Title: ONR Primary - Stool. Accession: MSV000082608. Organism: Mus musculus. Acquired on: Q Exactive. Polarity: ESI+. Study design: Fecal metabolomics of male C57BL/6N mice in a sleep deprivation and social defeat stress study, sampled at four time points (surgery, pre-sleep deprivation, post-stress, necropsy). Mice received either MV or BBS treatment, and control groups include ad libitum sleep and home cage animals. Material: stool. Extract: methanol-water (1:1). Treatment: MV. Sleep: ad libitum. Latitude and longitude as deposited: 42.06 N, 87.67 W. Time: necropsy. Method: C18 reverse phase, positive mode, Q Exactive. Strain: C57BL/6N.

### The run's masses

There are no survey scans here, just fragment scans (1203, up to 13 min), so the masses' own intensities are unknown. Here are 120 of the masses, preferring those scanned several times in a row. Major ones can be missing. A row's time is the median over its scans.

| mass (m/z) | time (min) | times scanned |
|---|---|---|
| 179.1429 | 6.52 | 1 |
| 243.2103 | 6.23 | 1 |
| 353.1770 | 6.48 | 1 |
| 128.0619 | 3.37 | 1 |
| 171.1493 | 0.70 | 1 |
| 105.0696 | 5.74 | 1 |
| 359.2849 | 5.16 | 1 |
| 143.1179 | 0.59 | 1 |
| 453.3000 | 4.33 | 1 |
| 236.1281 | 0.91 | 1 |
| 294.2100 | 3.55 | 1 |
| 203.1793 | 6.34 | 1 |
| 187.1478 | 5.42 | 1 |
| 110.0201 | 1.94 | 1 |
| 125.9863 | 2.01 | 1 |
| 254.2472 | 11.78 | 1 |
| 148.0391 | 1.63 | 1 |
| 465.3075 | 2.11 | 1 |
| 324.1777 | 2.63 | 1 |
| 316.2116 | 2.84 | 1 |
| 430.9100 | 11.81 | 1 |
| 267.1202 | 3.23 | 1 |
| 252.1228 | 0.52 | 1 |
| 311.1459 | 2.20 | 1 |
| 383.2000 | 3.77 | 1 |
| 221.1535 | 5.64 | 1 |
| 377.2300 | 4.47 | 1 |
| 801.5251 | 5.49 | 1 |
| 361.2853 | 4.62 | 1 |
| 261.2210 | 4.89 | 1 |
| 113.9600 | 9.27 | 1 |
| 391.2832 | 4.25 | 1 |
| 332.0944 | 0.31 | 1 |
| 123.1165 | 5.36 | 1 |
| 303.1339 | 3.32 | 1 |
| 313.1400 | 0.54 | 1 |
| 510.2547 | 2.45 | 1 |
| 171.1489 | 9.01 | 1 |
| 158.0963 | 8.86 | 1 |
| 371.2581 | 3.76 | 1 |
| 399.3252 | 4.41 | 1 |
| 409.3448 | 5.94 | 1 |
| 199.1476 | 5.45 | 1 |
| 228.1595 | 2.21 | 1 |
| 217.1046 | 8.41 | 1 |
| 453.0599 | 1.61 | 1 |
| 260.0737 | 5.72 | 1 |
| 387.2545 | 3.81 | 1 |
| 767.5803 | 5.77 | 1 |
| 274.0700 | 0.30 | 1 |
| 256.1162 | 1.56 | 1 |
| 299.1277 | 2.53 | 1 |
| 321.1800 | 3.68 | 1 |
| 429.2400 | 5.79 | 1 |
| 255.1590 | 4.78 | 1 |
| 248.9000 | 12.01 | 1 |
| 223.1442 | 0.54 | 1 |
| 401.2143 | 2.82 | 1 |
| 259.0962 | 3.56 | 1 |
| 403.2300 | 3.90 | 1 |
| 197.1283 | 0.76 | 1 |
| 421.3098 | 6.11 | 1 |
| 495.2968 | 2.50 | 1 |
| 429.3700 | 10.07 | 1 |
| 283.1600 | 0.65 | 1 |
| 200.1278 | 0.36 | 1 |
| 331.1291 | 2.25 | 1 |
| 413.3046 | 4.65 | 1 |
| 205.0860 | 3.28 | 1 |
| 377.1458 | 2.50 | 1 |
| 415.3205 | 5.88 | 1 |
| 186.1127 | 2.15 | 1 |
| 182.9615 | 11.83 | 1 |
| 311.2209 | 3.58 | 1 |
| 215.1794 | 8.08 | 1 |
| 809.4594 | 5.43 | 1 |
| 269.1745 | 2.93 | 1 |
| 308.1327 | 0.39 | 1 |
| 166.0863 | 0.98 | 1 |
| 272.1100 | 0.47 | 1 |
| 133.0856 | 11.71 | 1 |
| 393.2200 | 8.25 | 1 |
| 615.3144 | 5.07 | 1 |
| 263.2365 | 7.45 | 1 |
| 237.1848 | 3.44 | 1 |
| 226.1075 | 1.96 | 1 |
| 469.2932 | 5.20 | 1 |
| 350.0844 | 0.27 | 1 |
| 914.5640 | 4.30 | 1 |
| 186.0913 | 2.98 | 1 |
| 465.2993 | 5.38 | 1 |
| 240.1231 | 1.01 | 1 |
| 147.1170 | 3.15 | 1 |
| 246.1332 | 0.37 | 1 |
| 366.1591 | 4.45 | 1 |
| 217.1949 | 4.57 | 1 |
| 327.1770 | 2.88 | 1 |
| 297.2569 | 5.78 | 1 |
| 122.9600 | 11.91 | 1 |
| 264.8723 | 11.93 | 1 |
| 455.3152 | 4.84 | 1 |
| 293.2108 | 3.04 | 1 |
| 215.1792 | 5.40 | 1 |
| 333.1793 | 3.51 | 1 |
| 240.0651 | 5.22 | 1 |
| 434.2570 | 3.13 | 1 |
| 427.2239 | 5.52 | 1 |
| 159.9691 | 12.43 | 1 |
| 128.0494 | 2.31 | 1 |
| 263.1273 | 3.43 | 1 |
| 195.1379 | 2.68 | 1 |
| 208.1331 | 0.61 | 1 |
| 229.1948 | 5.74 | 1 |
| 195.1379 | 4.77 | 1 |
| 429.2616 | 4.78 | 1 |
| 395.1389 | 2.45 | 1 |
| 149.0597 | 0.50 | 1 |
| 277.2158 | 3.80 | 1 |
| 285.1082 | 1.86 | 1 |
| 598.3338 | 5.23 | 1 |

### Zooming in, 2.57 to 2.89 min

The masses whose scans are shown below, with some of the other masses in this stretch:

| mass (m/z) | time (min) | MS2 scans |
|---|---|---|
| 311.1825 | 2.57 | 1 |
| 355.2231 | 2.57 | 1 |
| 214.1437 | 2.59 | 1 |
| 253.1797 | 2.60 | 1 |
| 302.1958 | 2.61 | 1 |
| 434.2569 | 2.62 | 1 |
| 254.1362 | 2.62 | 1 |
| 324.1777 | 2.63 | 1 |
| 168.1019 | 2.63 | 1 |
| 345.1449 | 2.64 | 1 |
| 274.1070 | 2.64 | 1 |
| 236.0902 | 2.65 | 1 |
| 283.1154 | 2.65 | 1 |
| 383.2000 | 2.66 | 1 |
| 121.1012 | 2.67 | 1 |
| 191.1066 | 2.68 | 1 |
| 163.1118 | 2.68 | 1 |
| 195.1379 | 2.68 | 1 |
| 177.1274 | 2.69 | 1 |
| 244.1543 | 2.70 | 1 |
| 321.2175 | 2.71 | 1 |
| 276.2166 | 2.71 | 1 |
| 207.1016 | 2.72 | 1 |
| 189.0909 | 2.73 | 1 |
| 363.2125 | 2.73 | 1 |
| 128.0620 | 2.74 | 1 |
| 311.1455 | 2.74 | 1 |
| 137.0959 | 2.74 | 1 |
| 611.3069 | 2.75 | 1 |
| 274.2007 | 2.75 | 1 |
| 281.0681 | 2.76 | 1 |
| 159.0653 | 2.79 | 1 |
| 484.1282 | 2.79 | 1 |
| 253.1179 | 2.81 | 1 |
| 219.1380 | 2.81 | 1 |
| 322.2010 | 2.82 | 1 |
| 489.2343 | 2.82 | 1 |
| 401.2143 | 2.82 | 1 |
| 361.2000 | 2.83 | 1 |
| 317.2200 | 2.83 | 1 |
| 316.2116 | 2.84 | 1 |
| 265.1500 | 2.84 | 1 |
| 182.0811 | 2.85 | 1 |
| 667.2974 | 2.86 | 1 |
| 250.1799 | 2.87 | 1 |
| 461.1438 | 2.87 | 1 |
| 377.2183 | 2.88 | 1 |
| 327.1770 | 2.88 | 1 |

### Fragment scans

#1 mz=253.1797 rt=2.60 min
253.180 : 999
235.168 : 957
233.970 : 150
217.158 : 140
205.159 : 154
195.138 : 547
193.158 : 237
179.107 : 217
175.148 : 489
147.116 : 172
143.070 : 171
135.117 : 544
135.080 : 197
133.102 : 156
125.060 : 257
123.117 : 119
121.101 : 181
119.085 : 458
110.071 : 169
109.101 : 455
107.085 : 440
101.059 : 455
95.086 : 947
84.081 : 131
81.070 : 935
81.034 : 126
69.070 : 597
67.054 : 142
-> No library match. No formula scored well. Precursor loses H2O to 235.168, 2 H2O to 217.158, C2H4O2 to 193.158. By mass alone: 147.116 C11H15+, 135.117 C10H15+, 135.080 C9H11O+, 133.102 C10H13+, 125.060 C7H9O2+, 123.117 C9H15+, 121.101 C9H13+, 119.085 C9H11+, 109.101 C8H13+, 107.085 C8H11+, 101.059 C5H9O2+, 95.086 C7H11+, 81.070 C6H9+, 81.034 C5H5O+, 69.070 C5H9+, 67.054 C5H7+.

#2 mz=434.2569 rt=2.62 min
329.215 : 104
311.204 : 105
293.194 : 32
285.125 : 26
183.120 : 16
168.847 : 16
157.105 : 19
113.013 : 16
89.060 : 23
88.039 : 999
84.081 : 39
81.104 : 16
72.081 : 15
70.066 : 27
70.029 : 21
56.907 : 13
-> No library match. Formula candidates: C21H40NO6S+, score 0.80. Top candidate: [M+H]+ of C21H39NO6S. Under C21H40NO6S+: assigned ions: 329.215 C18H33O3S+, 311.204 C18H31O2S+, 88.039 C3H6NO2+.

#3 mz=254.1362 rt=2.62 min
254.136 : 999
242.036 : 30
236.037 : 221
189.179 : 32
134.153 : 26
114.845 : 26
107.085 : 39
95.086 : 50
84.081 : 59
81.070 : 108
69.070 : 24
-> The ion is C11H21NNaO4+. This ion alone may not settle the call.

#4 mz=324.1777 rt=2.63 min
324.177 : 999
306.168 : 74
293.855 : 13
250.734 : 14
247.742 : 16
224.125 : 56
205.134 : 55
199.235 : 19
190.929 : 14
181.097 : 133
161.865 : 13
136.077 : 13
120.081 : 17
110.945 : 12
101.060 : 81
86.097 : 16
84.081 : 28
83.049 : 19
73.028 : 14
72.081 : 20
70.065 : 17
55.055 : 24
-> Ion formula probably C15H27NNaO5+. A better scan would help confirm this.
Peak formulas, by exact mass:
324.177 precursor
306.168 C15H25NNaO4+
224.125 C10H19NNaO3+
120.081 C8H10N+
101.060 C5H9O2+
86.097 C5H12N+
84.081 C5H10N+
83.049 C5H7O+
73.028 C3H5O2+
72.081 C4H10N+
70.065 C4H8N+
55.055 C4H7+

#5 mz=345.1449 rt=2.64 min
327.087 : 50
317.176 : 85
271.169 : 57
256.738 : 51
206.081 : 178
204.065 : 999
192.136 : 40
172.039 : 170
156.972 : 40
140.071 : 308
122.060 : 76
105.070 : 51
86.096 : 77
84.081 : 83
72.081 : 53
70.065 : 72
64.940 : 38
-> Ion formula probably C18H21N2O5+. This spectrum alone may not be enough to confirm it.
Peak formulas, by exact mass:
206.081 C11H12NO3+
204.065 C11H10NO3+
172.039 C10H6NO2+
140.071 C7H10NO2+
122.060 C7H8NO+
105.070 C8H9+
86.096 C5H12N+
84.081 C5H10N+
72.081 C4H10N+
70.065 C4H8N+
Possible structures for C18H20N2O5 [M+H]+ (probability):
Tyr-Tyr, NC(Cc1ccc(O)cc1)C(=O)NC(Cc1ccc(O)cc1)C(=O)O: 0.53
other: 0.47

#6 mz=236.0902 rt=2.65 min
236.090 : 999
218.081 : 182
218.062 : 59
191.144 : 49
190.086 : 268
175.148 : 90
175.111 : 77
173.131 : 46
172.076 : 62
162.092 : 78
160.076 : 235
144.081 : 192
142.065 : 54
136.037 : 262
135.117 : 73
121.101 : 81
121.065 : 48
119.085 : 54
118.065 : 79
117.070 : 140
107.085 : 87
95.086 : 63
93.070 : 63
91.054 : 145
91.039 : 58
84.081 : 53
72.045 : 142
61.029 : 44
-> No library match. No formula scored well. Precursor loses CH2O2 to 190.086. By mass alone: 144.081 C10H10N+, 142.065 C10H8N+, 121.101 C9H13+, 121.065 C8H9O+, 119.085 C9H11+, 118.065 C8H8N+, 117.070 C9H9+, 107.085 C8H11+, 95.086 C7H11+, 93.070 C7H9+, 91.054 C7H7+, 91.039 C3H7O3+, 84.081 C5H10N+, 72.045 C3H6NO+, 61.029 C2H5O2+. Often a marker: 91.054 (benzyl or tropylium), 84.081 (lysine or pipecolate immonium); isomers are possible.

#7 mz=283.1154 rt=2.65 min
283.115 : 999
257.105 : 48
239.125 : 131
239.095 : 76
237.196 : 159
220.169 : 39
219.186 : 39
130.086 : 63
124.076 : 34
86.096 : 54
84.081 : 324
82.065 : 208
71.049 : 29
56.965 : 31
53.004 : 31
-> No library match. No formula scored well. Precursor loses CO2 to 239.125. By mass alone: 130.086 C6H12NO2+, 124.076 C7H10NO+, 86.096 C5H12N+, 84.081 C5H10N+, 82.065 C5H8N+, 71.049 C4H7O+. Often a marker: 86.096 (leucine or isoleucine immonium), 84.081 (lysine or pipecolate immonium); isomers are possible.

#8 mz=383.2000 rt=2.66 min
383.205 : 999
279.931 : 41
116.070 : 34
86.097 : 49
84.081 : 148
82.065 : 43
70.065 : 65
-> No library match. Formula candidates: C19H31N2O4S+, score 0.28. By mass alone: 116.070 C5H10NO2+, 86.097 C5H12N+, 84.081 C5H10N+, 82.065 C5H8N+, 70.065 C4H8N+. Often a marker: 86.097 (leucine or isoleucine immonium), 84.081 (lysine or pipecolate immonium), 70.065 (proline immonium); isomers are possible.

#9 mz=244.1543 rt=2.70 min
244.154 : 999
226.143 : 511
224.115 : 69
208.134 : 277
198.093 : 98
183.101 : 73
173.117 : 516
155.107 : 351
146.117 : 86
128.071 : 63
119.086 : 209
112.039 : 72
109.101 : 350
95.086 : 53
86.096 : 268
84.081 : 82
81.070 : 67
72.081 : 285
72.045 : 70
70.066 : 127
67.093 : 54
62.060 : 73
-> The ion is C12H22NO4+.
Peak formulas, by exact mass:
244.154 precursor
226.143 C12H20NO3+
208.134 C12H18NO2+
183.101 C10H15O3+
173.117 C9H17O3+
155.107 C9H15O2+
146.117 C7H16NO2+
128.071 C6H10NO2+
119.086 C9H11+
112.039 C5H6NO2+
109.101 C8H13+
95.086 C7H11+
86.096 C5H12N+
84.081 C5H10N+
81.070 C6H9+
72.081 C4H10N+
72.045 C3H6NO+
70.066 C4H8N+
62.060 C2H8NO+

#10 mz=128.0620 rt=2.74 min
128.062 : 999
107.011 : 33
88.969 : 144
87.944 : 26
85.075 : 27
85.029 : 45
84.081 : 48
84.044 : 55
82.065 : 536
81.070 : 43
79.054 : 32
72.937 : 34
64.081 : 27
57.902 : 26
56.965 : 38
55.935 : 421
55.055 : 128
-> Likely inorganic or metal-containing ion. A better scan would help confirm this.

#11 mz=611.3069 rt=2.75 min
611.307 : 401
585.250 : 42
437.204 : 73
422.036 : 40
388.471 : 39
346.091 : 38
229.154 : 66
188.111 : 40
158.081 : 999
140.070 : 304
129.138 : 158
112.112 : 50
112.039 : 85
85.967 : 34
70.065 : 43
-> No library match. No formula scored well. By mass alone: 158.081 C7H12NO3+, 129.138 C7H17N2+, 112.039 C5H6NO2+.

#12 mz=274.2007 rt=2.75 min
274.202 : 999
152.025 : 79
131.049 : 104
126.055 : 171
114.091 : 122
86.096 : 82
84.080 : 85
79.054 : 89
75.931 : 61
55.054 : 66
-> Ion formula probably C14H28NO4+.
Peak formulas, by exact mass:
274.202 precursor
131.049 C9H7O+
126.055 C6H8NO2+
114.091 C6H12NO+
86.096 C5H12N+
84.080 C5H10N+
79.054 C6H7+
55.054 C4H7+

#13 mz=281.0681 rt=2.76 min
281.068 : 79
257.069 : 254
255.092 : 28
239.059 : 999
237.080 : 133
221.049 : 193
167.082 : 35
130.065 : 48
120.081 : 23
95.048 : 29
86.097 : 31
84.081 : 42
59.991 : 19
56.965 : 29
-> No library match. Formula candidates: C13H14ClN2O3+, score 0.18. Precursor loses C2H2O to 239.059, CO2 to 237.080.

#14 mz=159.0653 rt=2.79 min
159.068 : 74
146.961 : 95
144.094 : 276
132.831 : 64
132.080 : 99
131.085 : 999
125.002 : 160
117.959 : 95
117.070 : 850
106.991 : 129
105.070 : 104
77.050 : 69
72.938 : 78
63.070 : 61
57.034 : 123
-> Ion formula probably C7H11O4+. A better scan would help confirm this.

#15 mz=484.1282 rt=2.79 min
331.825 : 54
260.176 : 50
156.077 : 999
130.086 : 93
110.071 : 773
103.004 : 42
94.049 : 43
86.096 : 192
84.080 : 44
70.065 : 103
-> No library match. Formula candidates: C16H23N5NaO11+, score 0.24. By mass alone: 156.077 C6H10N3O2+, 130.086 C6H12NO2+, 110.071 C5H8N3+, 86.096 C5H12N+, 70.065 C4H8N+. Often a marker: 110.071 (histidine immonium), 86.096 (leucine or isoleucine immonium); isomers are possible.

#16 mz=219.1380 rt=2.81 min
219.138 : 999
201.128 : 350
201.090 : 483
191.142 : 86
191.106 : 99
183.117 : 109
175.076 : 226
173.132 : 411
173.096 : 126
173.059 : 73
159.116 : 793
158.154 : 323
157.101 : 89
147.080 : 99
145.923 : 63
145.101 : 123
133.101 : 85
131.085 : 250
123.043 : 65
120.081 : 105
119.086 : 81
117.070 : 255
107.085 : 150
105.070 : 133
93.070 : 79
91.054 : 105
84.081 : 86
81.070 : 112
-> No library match. No formula scored well. Precursor loses H2O to 201.128, CH2O2 to 173.132, C2H6O to 173.096, C2H4O2 to 159.116. By mass alone: 173.132 C13H17+, 159.116 C12H15+, 158.154 C9H20NO+, 157.101 C12H13+, 145.101 C11H13+, 133.101 C10H13+, 131.085 C10H11+, 119.086 C9H11+, 117.070 C9H9+, 107.085 C8H11+, 105.070 C8H9+, 93.070 C7H9+, 91.054 C7H7+, 84.081 C5H10N+, 81.070 C6H9+.

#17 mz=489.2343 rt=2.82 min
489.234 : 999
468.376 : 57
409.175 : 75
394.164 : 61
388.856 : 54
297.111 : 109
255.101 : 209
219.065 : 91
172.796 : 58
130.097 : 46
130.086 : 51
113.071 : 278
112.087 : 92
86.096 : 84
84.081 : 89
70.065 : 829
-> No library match. Formula candidates: C24H33N4O7+, score 0.12. By mass alone: 130.097 C5H12N3O+, 130.086 C6H12NO2+, 113.071 C5H9N2O+, 112.087 C5H10N3+, 86.096 C5H12N+, 84.081 C5H10N+, 70.065 C4H8N+. Often a marker: 70.065 (proline immonium); isomers are possible.

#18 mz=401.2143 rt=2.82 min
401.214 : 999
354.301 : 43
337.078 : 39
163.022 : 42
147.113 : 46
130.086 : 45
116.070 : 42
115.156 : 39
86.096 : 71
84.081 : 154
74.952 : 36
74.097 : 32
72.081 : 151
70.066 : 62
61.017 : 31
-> Ion formula probably C16H29N6O6+. This spectrum alone may not be enough to confirm it.
Peak formulas, by exact mass:
401.214 precursor
147.113 C6H15N2O2+
130.086 C6H12NO2+
116.070 C5H10NO2+
86.096 C5H12N+
84.081 C5H10N+
74.097 C4H12N+
72.081 C4H10N+
70.066 C4H8N+

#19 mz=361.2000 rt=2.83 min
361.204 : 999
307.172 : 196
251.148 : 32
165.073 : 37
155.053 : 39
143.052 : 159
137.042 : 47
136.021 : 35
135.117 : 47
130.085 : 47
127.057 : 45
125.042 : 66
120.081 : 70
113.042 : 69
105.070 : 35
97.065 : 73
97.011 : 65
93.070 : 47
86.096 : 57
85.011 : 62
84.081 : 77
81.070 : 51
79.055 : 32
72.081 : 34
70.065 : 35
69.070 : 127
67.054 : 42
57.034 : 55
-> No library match. No formula scored well. By mass alone: 135.117 C10H15+, 120.081 C8H10N+, 105.070 C8H9+, 97.065 C6H9O+, 93.070 C7H9+, 86.096 C5H12N+, 84.081 C5H10N+, 81.070 C6H9+, 79.055 C6H7+, 72.081 C4H10N+, 70.065 C4H8N+, 69.070 C5H9+, 67.054 C5H7+, 57.034 C3H5O+. Often a marker: 120.081 (phenylalanine immonium), 86.096 (leucine or isoleucine immonium), 84.081 (lysine or pipecolate immonium); isomers are possible.

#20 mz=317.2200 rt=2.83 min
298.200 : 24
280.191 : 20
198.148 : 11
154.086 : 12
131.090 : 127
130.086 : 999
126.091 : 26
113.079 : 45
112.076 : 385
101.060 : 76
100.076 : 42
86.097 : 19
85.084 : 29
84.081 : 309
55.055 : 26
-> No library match. No formula scored well. By mass alone: 130.086 C6H12NO2+, 112.076 C6H10NO+, 101.060 C5H9O2+, 84.081 C5H10N+. Often a marker: 84.081 (lysine or pipecolate immonium); isomers are possible.

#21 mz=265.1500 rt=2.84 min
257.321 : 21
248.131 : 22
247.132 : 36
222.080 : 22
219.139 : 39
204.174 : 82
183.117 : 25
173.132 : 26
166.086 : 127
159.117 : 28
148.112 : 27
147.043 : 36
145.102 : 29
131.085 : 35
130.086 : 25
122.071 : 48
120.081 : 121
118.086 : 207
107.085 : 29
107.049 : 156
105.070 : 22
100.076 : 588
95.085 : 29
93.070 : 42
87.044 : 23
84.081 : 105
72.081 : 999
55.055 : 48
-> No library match. Formula candidates: C9H21N4O5+, score 0.23. By mass alone: 120.081 C8H10N+, 118.086 C5H12NO2+, 100.076 C5H10NO+, 84.081 C5H10N+, 72.081 C4H10N+.

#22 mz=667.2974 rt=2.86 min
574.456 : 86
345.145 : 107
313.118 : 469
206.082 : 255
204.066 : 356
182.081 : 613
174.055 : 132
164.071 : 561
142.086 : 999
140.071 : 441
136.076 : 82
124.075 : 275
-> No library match. Formula candidates: C37H44N2NaO8+, score 0.11. By mass alone: 142.086 C7H12NO2+, 140.071 C7H10NO2+, 136.076 C8H10NO+.

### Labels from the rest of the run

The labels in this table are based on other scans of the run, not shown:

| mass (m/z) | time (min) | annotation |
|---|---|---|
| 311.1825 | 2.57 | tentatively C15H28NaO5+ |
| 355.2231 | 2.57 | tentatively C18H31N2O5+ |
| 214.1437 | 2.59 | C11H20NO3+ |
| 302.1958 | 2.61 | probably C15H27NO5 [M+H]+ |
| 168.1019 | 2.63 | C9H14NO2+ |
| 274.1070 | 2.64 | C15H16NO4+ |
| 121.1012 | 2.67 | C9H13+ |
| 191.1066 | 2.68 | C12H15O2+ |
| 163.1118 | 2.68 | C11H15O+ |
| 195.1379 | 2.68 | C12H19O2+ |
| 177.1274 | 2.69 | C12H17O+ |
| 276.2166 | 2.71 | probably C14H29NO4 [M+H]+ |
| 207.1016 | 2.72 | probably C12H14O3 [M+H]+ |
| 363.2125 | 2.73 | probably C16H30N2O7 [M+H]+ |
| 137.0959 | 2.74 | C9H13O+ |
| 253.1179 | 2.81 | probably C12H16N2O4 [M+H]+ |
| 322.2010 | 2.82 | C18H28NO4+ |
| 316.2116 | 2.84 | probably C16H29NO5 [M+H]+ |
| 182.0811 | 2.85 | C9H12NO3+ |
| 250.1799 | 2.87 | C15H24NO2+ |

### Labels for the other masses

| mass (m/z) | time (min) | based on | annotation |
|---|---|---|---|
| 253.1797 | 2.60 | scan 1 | unlabelled |
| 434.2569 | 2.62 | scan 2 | unlabelled |
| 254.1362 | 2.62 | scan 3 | probably C11H21NNaO4+ |
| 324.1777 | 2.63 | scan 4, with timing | probably [M+Na]+ of the molecule that gives 302.1958 (C15H27NO5) |
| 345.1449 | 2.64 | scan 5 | tentatively C18H21N2O5+ |
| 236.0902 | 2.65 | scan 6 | unlabelled |
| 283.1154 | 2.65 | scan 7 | unlabelled |
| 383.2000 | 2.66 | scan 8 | unlabelled |
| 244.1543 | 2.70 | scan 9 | C12H22NO4+ |
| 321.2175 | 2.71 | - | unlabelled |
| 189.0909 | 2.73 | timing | probably [M+H-H2O]+ of the molecule that gives 207.1016 (C12H14O3) |
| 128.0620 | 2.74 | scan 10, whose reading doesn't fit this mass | unlabelled |
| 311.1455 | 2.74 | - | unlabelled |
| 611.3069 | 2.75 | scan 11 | unlabelled |
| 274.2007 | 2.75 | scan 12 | tentatively C14H28NO4+ |
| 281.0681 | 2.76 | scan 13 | unlabelled |
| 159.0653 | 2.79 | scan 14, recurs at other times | tentatively C7H11O4+ (perhaps background, or a peak's tail) |
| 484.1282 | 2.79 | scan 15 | unlabelled |
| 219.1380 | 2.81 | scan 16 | unlabelled |
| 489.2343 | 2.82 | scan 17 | unlabelled |
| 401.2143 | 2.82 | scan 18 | tentatively C16H29N6O6+ |
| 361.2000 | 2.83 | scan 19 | unlabelled |
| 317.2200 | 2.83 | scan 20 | unlabelled |
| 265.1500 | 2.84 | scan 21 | unlabelled |
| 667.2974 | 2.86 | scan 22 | unlabelled |
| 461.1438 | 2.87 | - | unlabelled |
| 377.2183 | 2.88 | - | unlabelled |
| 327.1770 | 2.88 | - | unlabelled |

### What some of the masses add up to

- At 2.61 min, 2 masses probably come from one molecule, C15H27NO5: 302.1958 [M+H]+ and 324.1777 [M+Na]+.
- At 2.72 min, 2 masses probably come from one molecule, C12H14O3: 207.1016 [M+H]+ and 189.0909 [M+H-H2O]+.